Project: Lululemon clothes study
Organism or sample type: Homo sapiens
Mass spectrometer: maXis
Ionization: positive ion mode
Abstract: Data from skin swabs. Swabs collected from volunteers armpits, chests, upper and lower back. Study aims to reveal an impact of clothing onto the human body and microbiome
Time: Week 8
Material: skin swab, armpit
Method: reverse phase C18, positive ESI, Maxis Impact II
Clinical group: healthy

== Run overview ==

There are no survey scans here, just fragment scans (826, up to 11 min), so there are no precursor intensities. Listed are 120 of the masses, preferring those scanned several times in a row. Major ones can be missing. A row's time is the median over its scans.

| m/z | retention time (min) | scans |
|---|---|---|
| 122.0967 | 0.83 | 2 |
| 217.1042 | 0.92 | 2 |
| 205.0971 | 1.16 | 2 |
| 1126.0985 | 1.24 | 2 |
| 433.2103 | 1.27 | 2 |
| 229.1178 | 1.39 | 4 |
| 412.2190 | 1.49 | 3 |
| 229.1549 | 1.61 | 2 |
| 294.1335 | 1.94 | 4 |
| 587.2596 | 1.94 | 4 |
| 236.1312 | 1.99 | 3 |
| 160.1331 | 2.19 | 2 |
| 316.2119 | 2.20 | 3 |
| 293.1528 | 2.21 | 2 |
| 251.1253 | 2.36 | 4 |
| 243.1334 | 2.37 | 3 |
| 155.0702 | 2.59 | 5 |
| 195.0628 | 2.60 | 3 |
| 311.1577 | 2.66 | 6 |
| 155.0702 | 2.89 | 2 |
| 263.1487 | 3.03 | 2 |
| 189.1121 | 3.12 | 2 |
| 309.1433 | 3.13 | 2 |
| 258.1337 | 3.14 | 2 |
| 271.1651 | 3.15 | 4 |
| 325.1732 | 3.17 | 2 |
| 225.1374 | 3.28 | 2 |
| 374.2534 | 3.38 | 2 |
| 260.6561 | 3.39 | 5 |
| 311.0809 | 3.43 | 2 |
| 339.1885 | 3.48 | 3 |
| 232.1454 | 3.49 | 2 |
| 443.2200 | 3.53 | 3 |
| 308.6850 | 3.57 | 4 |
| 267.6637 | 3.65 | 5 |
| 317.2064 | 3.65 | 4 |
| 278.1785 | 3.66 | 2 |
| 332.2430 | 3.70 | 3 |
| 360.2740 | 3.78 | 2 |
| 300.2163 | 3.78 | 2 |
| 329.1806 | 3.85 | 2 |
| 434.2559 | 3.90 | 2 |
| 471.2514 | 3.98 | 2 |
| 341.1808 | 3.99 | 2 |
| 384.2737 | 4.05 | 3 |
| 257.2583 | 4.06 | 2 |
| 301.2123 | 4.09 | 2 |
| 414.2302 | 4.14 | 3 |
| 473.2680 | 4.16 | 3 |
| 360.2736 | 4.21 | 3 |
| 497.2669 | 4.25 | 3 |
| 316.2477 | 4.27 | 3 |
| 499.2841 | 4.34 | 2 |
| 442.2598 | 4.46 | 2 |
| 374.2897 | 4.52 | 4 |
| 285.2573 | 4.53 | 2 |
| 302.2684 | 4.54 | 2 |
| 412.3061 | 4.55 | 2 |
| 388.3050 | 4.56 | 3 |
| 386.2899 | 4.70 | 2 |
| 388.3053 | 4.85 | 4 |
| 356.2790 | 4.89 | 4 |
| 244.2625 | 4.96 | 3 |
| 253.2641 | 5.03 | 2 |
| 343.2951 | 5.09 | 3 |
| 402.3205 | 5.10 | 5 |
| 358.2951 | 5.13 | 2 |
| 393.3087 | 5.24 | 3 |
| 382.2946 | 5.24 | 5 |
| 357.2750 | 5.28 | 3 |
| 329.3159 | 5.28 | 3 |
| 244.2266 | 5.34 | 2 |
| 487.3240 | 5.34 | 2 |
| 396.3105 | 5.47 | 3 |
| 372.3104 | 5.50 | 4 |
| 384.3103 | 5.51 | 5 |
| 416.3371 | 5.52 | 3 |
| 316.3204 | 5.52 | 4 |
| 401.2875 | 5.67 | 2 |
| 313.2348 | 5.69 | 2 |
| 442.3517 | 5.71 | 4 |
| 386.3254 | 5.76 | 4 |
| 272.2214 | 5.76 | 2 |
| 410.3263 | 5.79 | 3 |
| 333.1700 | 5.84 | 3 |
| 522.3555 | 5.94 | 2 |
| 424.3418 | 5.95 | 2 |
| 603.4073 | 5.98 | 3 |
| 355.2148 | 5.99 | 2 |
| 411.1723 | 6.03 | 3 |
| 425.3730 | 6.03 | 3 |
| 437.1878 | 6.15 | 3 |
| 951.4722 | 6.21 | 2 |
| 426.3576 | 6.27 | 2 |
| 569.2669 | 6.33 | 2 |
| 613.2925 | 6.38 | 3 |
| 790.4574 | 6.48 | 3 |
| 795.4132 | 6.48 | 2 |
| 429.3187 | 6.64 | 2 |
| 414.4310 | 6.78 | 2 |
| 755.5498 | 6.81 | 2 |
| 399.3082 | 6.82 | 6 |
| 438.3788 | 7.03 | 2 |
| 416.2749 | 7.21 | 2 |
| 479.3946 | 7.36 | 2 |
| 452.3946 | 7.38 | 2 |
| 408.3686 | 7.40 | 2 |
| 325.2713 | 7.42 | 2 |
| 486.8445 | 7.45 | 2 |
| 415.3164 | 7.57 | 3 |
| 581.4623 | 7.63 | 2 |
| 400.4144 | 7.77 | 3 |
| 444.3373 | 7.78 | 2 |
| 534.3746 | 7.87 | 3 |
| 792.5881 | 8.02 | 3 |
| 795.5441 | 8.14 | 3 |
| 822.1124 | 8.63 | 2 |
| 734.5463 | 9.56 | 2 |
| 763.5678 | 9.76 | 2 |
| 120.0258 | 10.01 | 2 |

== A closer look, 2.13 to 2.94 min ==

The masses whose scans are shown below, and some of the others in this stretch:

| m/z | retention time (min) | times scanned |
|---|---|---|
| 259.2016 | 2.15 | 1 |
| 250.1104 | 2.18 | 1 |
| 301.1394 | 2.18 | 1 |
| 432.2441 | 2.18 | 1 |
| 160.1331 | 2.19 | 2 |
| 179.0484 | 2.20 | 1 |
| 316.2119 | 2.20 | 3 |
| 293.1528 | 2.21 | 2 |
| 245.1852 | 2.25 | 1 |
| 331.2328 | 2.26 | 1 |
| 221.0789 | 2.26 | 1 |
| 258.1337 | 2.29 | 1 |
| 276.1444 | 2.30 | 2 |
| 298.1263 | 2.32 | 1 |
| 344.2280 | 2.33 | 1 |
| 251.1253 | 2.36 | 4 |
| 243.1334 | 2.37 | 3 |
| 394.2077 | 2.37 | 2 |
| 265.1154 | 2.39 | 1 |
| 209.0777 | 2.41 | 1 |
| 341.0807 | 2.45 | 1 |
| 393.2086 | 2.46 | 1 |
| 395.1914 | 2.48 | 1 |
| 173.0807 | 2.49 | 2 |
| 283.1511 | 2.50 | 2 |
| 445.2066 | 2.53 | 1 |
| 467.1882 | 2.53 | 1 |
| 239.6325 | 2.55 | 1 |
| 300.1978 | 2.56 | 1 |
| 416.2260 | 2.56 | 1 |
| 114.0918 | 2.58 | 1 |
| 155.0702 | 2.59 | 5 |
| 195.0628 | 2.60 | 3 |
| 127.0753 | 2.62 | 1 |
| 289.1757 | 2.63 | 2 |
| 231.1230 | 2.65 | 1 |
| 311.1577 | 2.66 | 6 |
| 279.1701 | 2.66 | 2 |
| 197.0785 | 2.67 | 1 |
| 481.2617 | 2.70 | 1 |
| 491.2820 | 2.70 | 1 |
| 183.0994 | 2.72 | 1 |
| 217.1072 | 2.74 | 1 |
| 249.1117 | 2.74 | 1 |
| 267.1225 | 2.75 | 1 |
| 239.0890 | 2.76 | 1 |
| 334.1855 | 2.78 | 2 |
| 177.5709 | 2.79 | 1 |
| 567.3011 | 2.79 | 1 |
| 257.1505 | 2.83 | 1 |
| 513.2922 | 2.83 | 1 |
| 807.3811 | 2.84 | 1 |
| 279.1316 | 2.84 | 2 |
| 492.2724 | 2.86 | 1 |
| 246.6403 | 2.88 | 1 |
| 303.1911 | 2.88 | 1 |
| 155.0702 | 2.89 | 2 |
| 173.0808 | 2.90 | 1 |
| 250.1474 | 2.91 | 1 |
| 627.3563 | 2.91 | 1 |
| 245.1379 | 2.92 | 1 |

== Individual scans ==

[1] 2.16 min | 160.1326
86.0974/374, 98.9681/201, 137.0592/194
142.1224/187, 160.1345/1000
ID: The ion is C8H18NO2+. Estimated probability 0.98.
Fragment ions: 86.0974 C5H12N+ loss of C3H6O2; 142.1224 C8H16NO+ loss of H2O; 160.1345 C8H18NO2+ precursor

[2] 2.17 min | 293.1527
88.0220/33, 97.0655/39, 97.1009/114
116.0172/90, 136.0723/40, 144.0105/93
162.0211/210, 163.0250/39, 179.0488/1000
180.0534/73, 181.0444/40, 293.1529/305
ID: [M+H]+ of C12H24N2O4S; probably S-(1-hydroxy-3-methylhexan-3-yl)-cysteinylglycine, CCCC(C)(CCO)SCC(N)C(=O)NCC(=O)O or a near isomer. Estimated probability 0.71. Class: Carboxylic acids and derivatives.
Fragment ions: 97.1009 C7H13+ loss of C5H12N2O4S; 116.0172 C4H6NOS+ loss of C8H19NO3; 144.0105 C5H6NO2S+; 162.0211 C5H8NO3S+ loss of C7H17NO; 179.0488 C5H11N2O3S+ loss of C7H14O; 293.1529 C12H25N2O4S+ precursor

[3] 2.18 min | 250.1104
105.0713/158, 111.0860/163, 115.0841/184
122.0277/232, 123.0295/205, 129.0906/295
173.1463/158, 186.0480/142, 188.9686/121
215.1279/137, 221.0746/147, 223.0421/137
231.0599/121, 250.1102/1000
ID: The ion is C10H20NO4S+. A better scan would help confirm this.

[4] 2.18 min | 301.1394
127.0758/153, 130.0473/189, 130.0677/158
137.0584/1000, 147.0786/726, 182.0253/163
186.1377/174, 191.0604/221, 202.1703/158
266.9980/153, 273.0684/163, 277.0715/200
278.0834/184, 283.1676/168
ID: Best ion formula, uncertain: C13H21N2O6+. Some main peaks are unassigned, so the spectrum may be mixed.

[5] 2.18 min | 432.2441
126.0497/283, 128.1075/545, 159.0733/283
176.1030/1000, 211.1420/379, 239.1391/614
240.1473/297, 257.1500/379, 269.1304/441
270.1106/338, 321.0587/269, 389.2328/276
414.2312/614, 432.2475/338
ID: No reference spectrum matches. No formula scored well. Mass differences fit H2O to 414.2312.

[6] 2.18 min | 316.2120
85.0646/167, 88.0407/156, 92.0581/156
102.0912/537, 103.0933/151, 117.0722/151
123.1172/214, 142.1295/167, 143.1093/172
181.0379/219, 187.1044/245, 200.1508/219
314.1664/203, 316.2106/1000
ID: The ion is C16H30NO5+. A better scan would help confirm this.

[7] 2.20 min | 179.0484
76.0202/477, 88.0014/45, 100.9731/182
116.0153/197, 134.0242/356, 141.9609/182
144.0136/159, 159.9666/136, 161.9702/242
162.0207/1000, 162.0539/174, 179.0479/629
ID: Tentatively Cys-gly, NC(CS)C(=O)NCC(=O)O or a related isomer (C5H10N2O3S, [M+H]+). Estimated probability 0.56. Class: Carboxylic acids and derivatives.
Fragment ions: 76.0202 C2H6NS+ loss of C3H5NO3; 88.0014 C2H2NO3+ loss of C3H9NS; 116.0153 C4H6NOS+ loss of CH5NO2; 162.0207 C5H8NO3S+ loss of NH3; 179.0479 C5H11N2O3S+ precursor

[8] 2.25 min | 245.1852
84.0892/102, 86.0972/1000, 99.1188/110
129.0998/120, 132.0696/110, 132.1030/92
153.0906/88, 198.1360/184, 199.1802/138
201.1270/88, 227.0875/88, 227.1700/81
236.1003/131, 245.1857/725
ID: Ion C12H25N2O3+, likely [M+H]+ of C12H24N2O3; structure open. Estimated probability 0.88.
Structure candidates for C12H24N2O3 [M+H]+, most likely first: Leucylleucine, CC(C)CC(N)C(=O)NC(CC(C)C)C(=O)O (17%); H-Leu-Ile-OH, CCC(C)C(NC(=O)C(N)CC(C)C)C(=O)O (8%); not listed (75%)
Fragment ions: 86.0972 C5H12N+ loss of C7H13NO3; 132.1030 C6H14NO2+ loss of C6H11NO; 153.0906 C9H13O2+; 199.1802 C11H23N2O+ loss of CH2O2; 245.1857 C12H25N2O3+ precursor

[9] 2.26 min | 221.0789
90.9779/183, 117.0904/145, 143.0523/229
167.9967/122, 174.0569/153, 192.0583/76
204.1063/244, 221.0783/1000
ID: The ion is C10H14NaO4+. Another ion of the same compound would help confirm this.

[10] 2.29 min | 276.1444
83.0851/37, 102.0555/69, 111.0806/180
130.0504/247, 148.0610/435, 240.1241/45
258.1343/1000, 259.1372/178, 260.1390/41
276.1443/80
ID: Ion C12H22NO6+, likely [M+H]+ of C12H21NO6; structure open. Estimated probability 0.99.
Structure candidates for C12H21NO6 [M+H]+, most likely first: CCCC(O)CCC(=O)NC(CCC(=O)O)C(=O)O (in silico) (8%); 2-(3-hydroxyheptanoylamino)pentanedioic acid, CCCCC(O)CC(=O)NC(CCC(=O)O)C(=O)O (in silico) (8%); not listed (84%)
Fragment ions: 102.0555 C4H8NO2+ loss of C8H14O4; 111.0806 C7H11O+ loss of C5H11NO5; 130.0504 C5H8NO3+ loss of C7H14O3; 148.0610 C5H10NO4+ loss of C7H12O2; 240.1241 C12H18NO4+ loss of 2 H2O; 258.1343 C12H20NO5+ loss of H2O; 276.1443 C12H22NO6+ precursor

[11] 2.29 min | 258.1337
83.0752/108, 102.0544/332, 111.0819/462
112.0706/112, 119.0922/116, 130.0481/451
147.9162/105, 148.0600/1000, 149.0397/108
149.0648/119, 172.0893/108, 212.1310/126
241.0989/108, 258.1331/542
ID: Appears at about the same time as scan 10, and together they fit one molecule, C12H21NO6, as [M+H]+ there and [M+H-H2O]+ here. So this ion is probably C12H20NO5+.
Structure candidates for C12H19NO5 [M+H]+, most likely first: 2-[[(E)-hept-5-enoyl]amino]pentanedioic acid, CC=CCCCC(=O)NC(CCC(=O)O)C(=O)O (20%); 2-(hept-6-enoylamino)pentanedioic acid, C=CCCCCC(=O)NC(CCC(=O)O)C(=O)O (14%); 2-[[(E)-hept-2-enoyl]amino]pentanedioic acid, CCCCC=CC(=O)NC(CCC(=O)O)C(=O)O (13%); 2-[[(E)-hept-4-enoyl]amino]pentanedioic acid, CCC=CCCC(=O)NC(CCC(=O)O)C(=O)O (9%); not listed (44%)
Fragment ions: 102.0544 C4H8NO2+ loss of C8H12O3; 111.0819 C7H11O+ loss of C5H9NO4; 130.0481 C5H8NO3+ loss of C7H12O2; 148.0600 C5H10NO4+ loss of C7H10O; 258.1331 C12H20NO5+ precursor

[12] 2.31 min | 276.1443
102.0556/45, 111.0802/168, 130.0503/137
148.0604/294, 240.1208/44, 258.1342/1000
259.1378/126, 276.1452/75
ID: Ion C12H22NO6+, likely [M+H]+ of C12H21NO6; structure open. Estimated probability 0.99. Class: Carboxylic acids and derivatives.
Structure candidates for C12H21NO6 [M+H]+, most likely first: CCCC(O)CCC(=O)NC(CCC(=O)O)C(=O)O (in silico) (8%); 2-(3-hydroxyheptanoylamino)pentanedioic acid, CCCCC(O)CC(=O)NC(CCC(=O)O)C(=O)O (in silico) (8%); not listed (84%)
Fragment ions: 102.0556 C4H8NO2+ loss of C8H14O4; 111.0802 C7H11O+ loss of C5H11NO5; 130.0503 C5H8NO3+ loss of C7H14O3; 148.0604 C5H10NO4+ loss of C7H12O2; 240.1208 C12H18NO4+ loss of 2 H2O; 258.1342 C12H20NO5+ loss of H2O; 276.1452 C12H22NO6+ precursor

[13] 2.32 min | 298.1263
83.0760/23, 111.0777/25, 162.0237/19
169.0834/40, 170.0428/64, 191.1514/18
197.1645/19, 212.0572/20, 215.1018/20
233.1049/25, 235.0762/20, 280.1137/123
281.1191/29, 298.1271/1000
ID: Comes out with scan 10, and the two masses fit one molecule, C12H21NO6, as [M+H]+ there and [M+Na]+ here. So this ion is probably C12H21NNaO6+.
Fragment ions: 111.0777 C5H12NaO+ loss of C7H9NO5; 169.0834 C7H14NaO3+ loss of C5H7NO3; 233.1049 C10H17O6+ loss of C2H4NNa; 280.1137 C12H19NNaO5+ loss of H2O; 298.1271 C12H21NNaO6+ precursor

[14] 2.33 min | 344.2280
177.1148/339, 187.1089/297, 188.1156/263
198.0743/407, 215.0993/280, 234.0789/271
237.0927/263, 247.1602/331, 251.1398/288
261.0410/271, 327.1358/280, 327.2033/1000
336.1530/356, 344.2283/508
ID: The ion is C14H34NO8+. A better scan would help confirm this. Some main peaks are unassigned, so the spectrum may be mixed.

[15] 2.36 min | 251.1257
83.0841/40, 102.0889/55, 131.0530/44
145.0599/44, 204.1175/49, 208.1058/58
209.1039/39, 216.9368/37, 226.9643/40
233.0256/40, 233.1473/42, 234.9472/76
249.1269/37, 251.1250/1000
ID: Best ion formula, uncertain: C12H20NaO4+. A better scan would help confirm this.

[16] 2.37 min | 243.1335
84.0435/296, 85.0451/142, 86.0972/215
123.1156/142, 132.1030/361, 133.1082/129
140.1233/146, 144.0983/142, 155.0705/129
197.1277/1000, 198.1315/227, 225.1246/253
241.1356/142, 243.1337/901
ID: Ion C11H19N2O4+, likely [M+H]+ of C11H18N2O4; structure open. Estimated probability 0.95. Class: Carboxylic acids and derivatives.
Structure candidates for C11H18N2O4 [M+H]+, most likely first: Pyroglutamylleucine, CC(C)CC(NC(=O)C1CCC(=O)N1)C(=O)O (38%); PyroglutamylIsoleucine, CCC(C)C(NC(=O)C1CCC(=O)N1)C(=O)O (7%); 2-[(5-oxopyrrolidine-2-carbonyl)amino]hexanoic acid, CCCCC(NC(=O)C1CCC(=O)N1)C(=O)O (4%); not listed (51%)
Fragment ions: 84.0435 C4H6NO+ loss of C7H13NO3; 86.0972 C5H12N+ loss of C6H7NO4; 123.1156 C9H15+ loss of C2H4N2O4; 132.1030 C6H14NO2+ loss of C5H5NO2; 155.0705 C8H11O3+ loss of C3H8N2O; 197.1277 C10H17N2O2+ loss of CH2O2; 225.1246 C11H17N2O3+ loss of H2O; 243.1337 C11H19N2O4+ precursor

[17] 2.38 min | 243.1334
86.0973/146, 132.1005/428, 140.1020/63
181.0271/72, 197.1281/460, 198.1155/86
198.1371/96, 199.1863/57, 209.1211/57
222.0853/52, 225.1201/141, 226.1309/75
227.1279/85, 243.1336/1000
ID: Ion C11H19N2O4+, likely [M+H]+ of C11H18N2O4; structure open. Estimated probability 0.81.
Structure candidates for C11H18N2O4 [M+H]+, most likely first: Pyroglutamylleucine, CC(C)CC(NC(=O)C1CCC(=O)N1)C(=O)O (38%); PyroglutamylIsoleucine, CCC(C)C(NC(=O)C1CCC(=O)N1)C(=O)O (8%); not listed (54%)
Fragment ions: 86.0973 C5H12N+ loss of C6H7NO4; 132.1005 C6H14NO2+ loss of C5H5NO2; 197.1281 C10H17N2O2+ loss of CH2O2; 243.1336 C11H19N2O4+ precursor

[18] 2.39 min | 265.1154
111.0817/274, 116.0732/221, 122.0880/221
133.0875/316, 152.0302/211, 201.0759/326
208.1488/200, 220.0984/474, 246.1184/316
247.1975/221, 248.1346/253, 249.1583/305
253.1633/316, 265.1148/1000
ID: Comes out with scan 16, and the two masses fit one molecule, C11H18N2O4, as [M+H]+ there and [M+Na]+ here. The ion is then C11H18N2NaO4+.

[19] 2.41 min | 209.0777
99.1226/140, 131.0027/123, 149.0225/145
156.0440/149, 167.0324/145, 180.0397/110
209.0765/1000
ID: Best ion formula, uncertain: C9H14NaO4+. A better scan would help confirm this.

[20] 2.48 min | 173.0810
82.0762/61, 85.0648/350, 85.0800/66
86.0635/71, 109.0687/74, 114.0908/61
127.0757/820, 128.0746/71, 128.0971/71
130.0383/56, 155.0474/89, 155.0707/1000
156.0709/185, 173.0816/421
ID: Ion C8H13O4+, likely [M+H]+ of C8H12O4; structure open. Estimated probability 0.97.
Fragment ions: 85.0648 C5H9O+ loss of C3H4O3; 127.0757 C7H11O2+ loss of CH2O2; 155.0707 C8H11O3+ loss of H2O; 173.0816 C8H13O4+ precursor

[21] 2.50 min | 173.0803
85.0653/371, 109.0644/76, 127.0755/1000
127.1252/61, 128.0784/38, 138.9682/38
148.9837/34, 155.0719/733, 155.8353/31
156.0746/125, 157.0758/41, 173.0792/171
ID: Ion C8H13O4+, likely [M+H]+ of C8H12O4; structure open. Estimated probability 0.98.
Fragment ions: 85.0653 C5H9O+ loss of C3H4O3; 109.0644 C7H9O+ loss of CH2O2 + H2O; 127.0755 C7H11O2+ loss of CH2O2; 155.0719 C8H11O3+ loss of H2O; 173.0792 C8H13O4+ precursor

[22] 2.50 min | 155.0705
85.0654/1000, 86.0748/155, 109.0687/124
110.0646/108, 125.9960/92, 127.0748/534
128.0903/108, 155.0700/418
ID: The ion is C8H11O3+. Estimated probability 1.00.
Fragment ions: 85.0654 C5H9O+ loss of C3H2O2; 127.0748 C7H11O2+ loss of CO; 155.0700 C8H11O3+ precursor

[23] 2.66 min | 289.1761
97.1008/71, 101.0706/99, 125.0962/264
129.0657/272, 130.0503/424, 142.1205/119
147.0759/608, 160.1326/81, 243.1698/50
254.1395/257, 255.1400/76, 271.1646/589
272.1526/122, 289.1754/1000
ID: Ion C13H25N2O5+, likely [M+H]+ of C13H24N2O5; structure open. Estimated probability 0.97. Class: Carboxylic acids and derivatives.
Structure candidates for C13H24N2O5 [M+H]+, most likely first: 5-amino-2-(3-hydroxyoctanoylamino)-5-oxopentanoic acid, CCCCCC(O)CC(=O)NC(CCC(N)=O)C(=O)O (in silico) (18%); CCCCC(C)(O)CC(=O)NC(CCC(N)=O)C(=O)O (6%); not listed (76%)
Fragment ions: 97.1008 C7H13+ loss of C6H12N2O5; 101.0706 C4H9N2O+ loss of C9H16O4; 125.0962 C8H13O+ loss of C5H12N2O4; 129.0657 C5H9N2O2+ loss of C8H16O3; 130.0503 C5H8NO3+ loss of C8H17NO2; 147.0759 C5H11N2O3+ loss of C8H14O2; 160.1326 C8H18NO2+ loss of C5H7NO3; 243.1698 C12H23N2O3+ loss of CH2O2; 254.1395 C13H20NO4+ loss of H2O + NH3; 271.1646 C13H23N2O4+ loss of H2O; 272.1526 C13H22NO5+ loss of NH3; 289.1754 C13H25N2O5+ precursor

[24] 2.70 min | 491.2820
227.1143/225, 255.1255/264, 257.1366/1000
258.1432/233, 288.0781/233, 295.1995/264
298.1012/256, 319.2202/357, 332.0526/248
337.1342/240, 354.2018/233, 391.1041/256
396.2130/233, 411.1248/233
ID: The ion is C22H44NaO10+. Another ion of the same compound would help confirm this.

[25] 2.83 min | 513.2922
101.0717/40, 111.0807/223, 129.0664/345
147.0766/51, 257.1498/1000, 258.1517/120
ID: The ion is C24H41N4O8+. Estimated probability 0.94. Class: Carboxylic acids and derivatives.
Fragment ions: 101.0717 C4H9N2O+; 111.0807 C7H11O+; 129.0664 C5H9N2O2+; 147.0766 C5H11N2O3+; 257.1498 C12H21N2O4+

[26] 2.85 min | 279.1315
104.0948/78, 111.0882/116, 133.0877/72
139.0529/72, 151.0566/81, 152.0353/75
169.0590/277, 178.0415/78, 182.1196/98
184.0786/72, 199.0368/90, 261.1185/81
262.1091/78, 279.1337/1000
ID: Ion C12H20N2NaO4+, likely [M+Na]+ of C12H20N2O4; structure open. Another ion of the same compound would help confirm this. Estimated probability 0.92.
Fragment ions: 111.0882 C4H12N2Na+ loss of C8H8O4; 133.0877 C6H13O3+ loss of C6H7N2NaO; 152.0353 C7H6NO3+; 182.1196 C10H16NO2+ loss of C2H4NNaO2; 261.1185 C12H18N2NaO3+ loss of H2O; 279.1337 C12H20N2NaO4+ precursor

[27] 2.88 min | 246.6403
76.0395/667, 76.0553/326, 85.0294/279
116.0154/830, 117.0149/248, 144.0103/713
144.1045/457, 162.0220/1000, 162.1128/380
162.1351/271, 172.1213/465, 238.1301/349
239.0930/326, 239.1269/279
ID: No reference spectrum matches. No formula scored well.

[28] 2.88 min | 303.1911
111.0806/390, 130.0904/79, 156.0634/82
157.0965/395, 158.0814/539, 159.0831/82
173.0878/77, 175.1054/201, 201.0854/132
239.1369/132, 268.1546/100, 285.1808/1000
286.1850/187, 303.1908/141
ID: Best ion formula, uncertain: C14H27N2O5+. Estimated probability 0.57.
Fragment ions: 111.0806 C7H11O+ loss of C7H16N2O4; 157.0965 C7H13N2O2+ loss of C7H14O3; 158.0814 C7H12NO3+ loss of C7H15NO2; 201.0854 C8H13N2O4+ loss of C6H14O; 239.1369 C12H19N2O3+; 268.1546 C14H22NO4+ loss of H2O + NH3; 285.1808 C14H25N2O4+ loss of H2O; 303.1908 C14H27N2O5+ precursor

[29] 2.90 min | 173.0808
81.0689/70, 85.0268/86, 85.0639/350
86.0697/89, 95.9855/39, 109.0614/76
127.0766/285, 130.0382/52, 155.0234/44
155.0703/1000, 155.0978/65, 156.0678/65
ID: Ion C8H13O4+, likely [M+H]+ of C8H12O4; structure open. Estimated probability 0.96.
Fragment ions: 81.0689 C6H9+ loss of C2H4O4; 85.0268 C4H5O2+ loss of C4H8O2; 85.0639 C5H9O+ loss of C3H4O3; 127.0766 C7H11O2+ loss of CH2O2; 155.0703 C8H11O3+ loss of H2O

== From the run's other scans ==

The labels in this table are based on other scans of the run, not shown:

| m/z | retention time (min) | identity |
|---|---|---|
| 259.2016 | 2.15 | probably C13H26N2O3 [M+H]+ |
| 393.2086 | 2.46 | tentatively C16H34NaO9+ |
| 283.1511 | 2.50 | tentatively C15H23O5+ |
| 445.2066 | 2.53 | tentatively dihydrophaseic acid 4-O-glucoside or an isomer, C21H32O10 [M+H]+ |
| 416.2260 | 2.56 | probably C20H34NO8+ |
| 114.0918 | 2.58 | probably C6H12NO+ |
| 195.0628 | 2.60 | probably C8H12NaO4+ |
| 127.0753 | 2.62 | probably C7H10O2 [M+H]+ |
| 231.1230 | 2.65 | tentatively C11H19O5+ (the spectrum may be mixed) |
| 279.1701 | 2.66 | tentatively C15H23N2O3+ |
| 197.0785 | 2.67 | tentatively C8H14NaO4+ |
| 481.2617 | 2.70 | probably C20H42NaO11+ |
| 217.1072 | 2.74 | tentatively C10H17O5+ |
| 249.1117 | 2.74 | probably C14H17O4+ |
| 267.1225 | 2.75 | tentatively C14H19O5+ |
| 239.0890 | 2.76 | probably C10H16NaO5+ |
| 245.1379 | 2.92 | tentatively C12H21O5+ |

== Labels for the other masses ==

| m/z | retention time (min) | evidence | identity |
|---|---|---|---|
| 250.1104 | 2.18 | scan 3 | probably C10H20NO4S+ |
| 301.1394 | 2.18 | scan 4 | tentatively C13H21N2O6+ (the spectrum may be mixed) |
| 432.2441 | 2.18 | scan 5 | unknown |
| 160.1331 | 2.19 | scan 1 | C8H18NO2+ |
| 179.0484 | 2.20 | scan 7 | tentatively Cys-gly or an isomer, C5H10N2O3S [M+H]+ |
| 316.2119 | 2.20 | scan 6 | probably C16H30NO5+ |
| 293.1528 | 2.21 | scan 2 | likely S-(1-hydroxy-3-methylhexan-3-yl)-cysteinylglycine or an isomer, C12H24N2O4S [M+H]+ |
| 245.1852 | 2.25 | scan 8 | probably C12H24N2O3 [M+H]+ |
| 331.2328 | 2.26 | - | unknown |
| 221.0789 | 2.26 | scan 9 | probably C10H14NaO4+ |
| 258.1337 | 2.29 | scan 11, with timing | probably [M+H-H2O]+ of the molecule that gives 276.1444 (C12H21NO6) |
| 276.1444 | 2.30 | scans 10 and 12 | probably C12H21NO6 [M+H]+ |
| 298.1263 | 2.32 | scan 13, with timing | probably [M+Na]+ of the molecule that gives 276.1444 (C12H21NO6) |
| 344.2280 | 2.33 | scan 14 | probably C14H34NO8+ (the spectrum may be mixed) |
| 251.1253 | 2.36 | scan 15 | tentatively C12H20NaO4+ |
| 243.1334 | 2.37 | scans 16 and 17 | probably C11H18N2O4 [M+H]+ |
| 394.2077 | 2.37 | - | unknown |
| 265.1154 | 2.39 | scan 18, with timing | probably [M+Na]+ of the molecule that gives 243.1334 (C11H18N2O4) |
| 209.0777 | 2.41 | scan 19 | tentatively C9H14NaO4+ |
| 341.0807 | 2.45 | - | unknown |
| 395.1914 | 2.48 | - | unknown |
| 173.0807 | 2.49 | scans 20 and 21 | probably C8H12O4 [M+H]+ |
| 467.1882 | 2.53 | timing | probably [M+Na]+ of the molecule that gives 445.2066 (tentatively dihydrophaseic acid 4-O-glucoside or an isomer) |
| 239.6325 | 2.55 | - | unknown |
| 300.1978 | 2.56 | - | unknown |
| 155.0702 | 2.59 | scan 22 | C8H11O3+ |
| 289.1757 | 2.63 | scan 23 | probably C13H24N2O5 [M+H]+ |
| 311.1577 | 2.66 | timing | probably [M+Na]+ of the molecule that gives 289.1757 (C13H24N2O5) |
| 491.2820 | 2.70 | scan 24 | probably C22H44NaO10+ |
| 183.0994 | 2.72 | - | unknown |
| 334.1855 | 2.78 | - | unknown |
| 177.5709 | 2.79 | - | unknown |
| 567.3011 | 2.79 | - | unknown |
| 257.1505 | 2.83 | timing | probably [M+H]+ of the molecule that gives 279.1316 (C12H20N2O4) |
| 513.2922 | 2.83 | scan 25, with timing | probably [2M+H]+ of the molecule that gives 279.1316 (C12H20N2O4) |
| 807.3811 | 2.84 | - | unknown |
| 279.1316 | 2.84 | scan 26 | probably C12H20N2O4 [M+Na]+ |
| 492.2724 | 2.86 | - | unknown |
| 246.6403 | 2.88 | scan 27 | unknown |
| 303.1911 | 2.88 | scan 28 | tentatively C14H27N2O5+ |
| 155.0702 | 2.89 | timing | probably [M+H-H2O]+ of the molecule that gives 173.0808 (C8H12O4) |
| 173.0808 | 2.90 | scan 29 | probably C8H12O4 [M+H]+ |
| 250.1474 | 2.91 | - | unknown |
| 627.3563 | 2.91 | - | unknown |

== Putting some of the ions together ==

- At 2.30 min, 3 masses probably come from one molecule, C12H21NO6: 276.1444 [M+H]+, 298.1263 [M+Na]+ and 258.1337 [M+H-H2O]+.
- At 2.37 min, 2 masses probably come from one molecule, C11H18N2O4: 243.1334 [M+H]+ and 265.1154 [M+Na]+.
- At 2.53 min, 2 masses probably come from one molecule, tentatively dihydrophaseic acid 4-O-glucoside or an isomer (C21H32O10): 445.2066 [M+H]+ and 467.1882 [M+Na]+.
- At 2.63 min, 2 masses probably come from one molecule, C13H24N2O5: 289.1757 [M+H]+ and 311.1577 [M+Na]+.
- At 2.84 min, 3 masses probably come from one molecule, C12H20N2O4: 279.1316 [M+Na]+, 257.1505 [M+H]+ and 513.2922 [2M+H]+.
- At 2.90 min, 2 masses probably come from one molecule, C8H12O4: 173.0808 [M+H]+ and 155.0702 [M+H-H2O]+.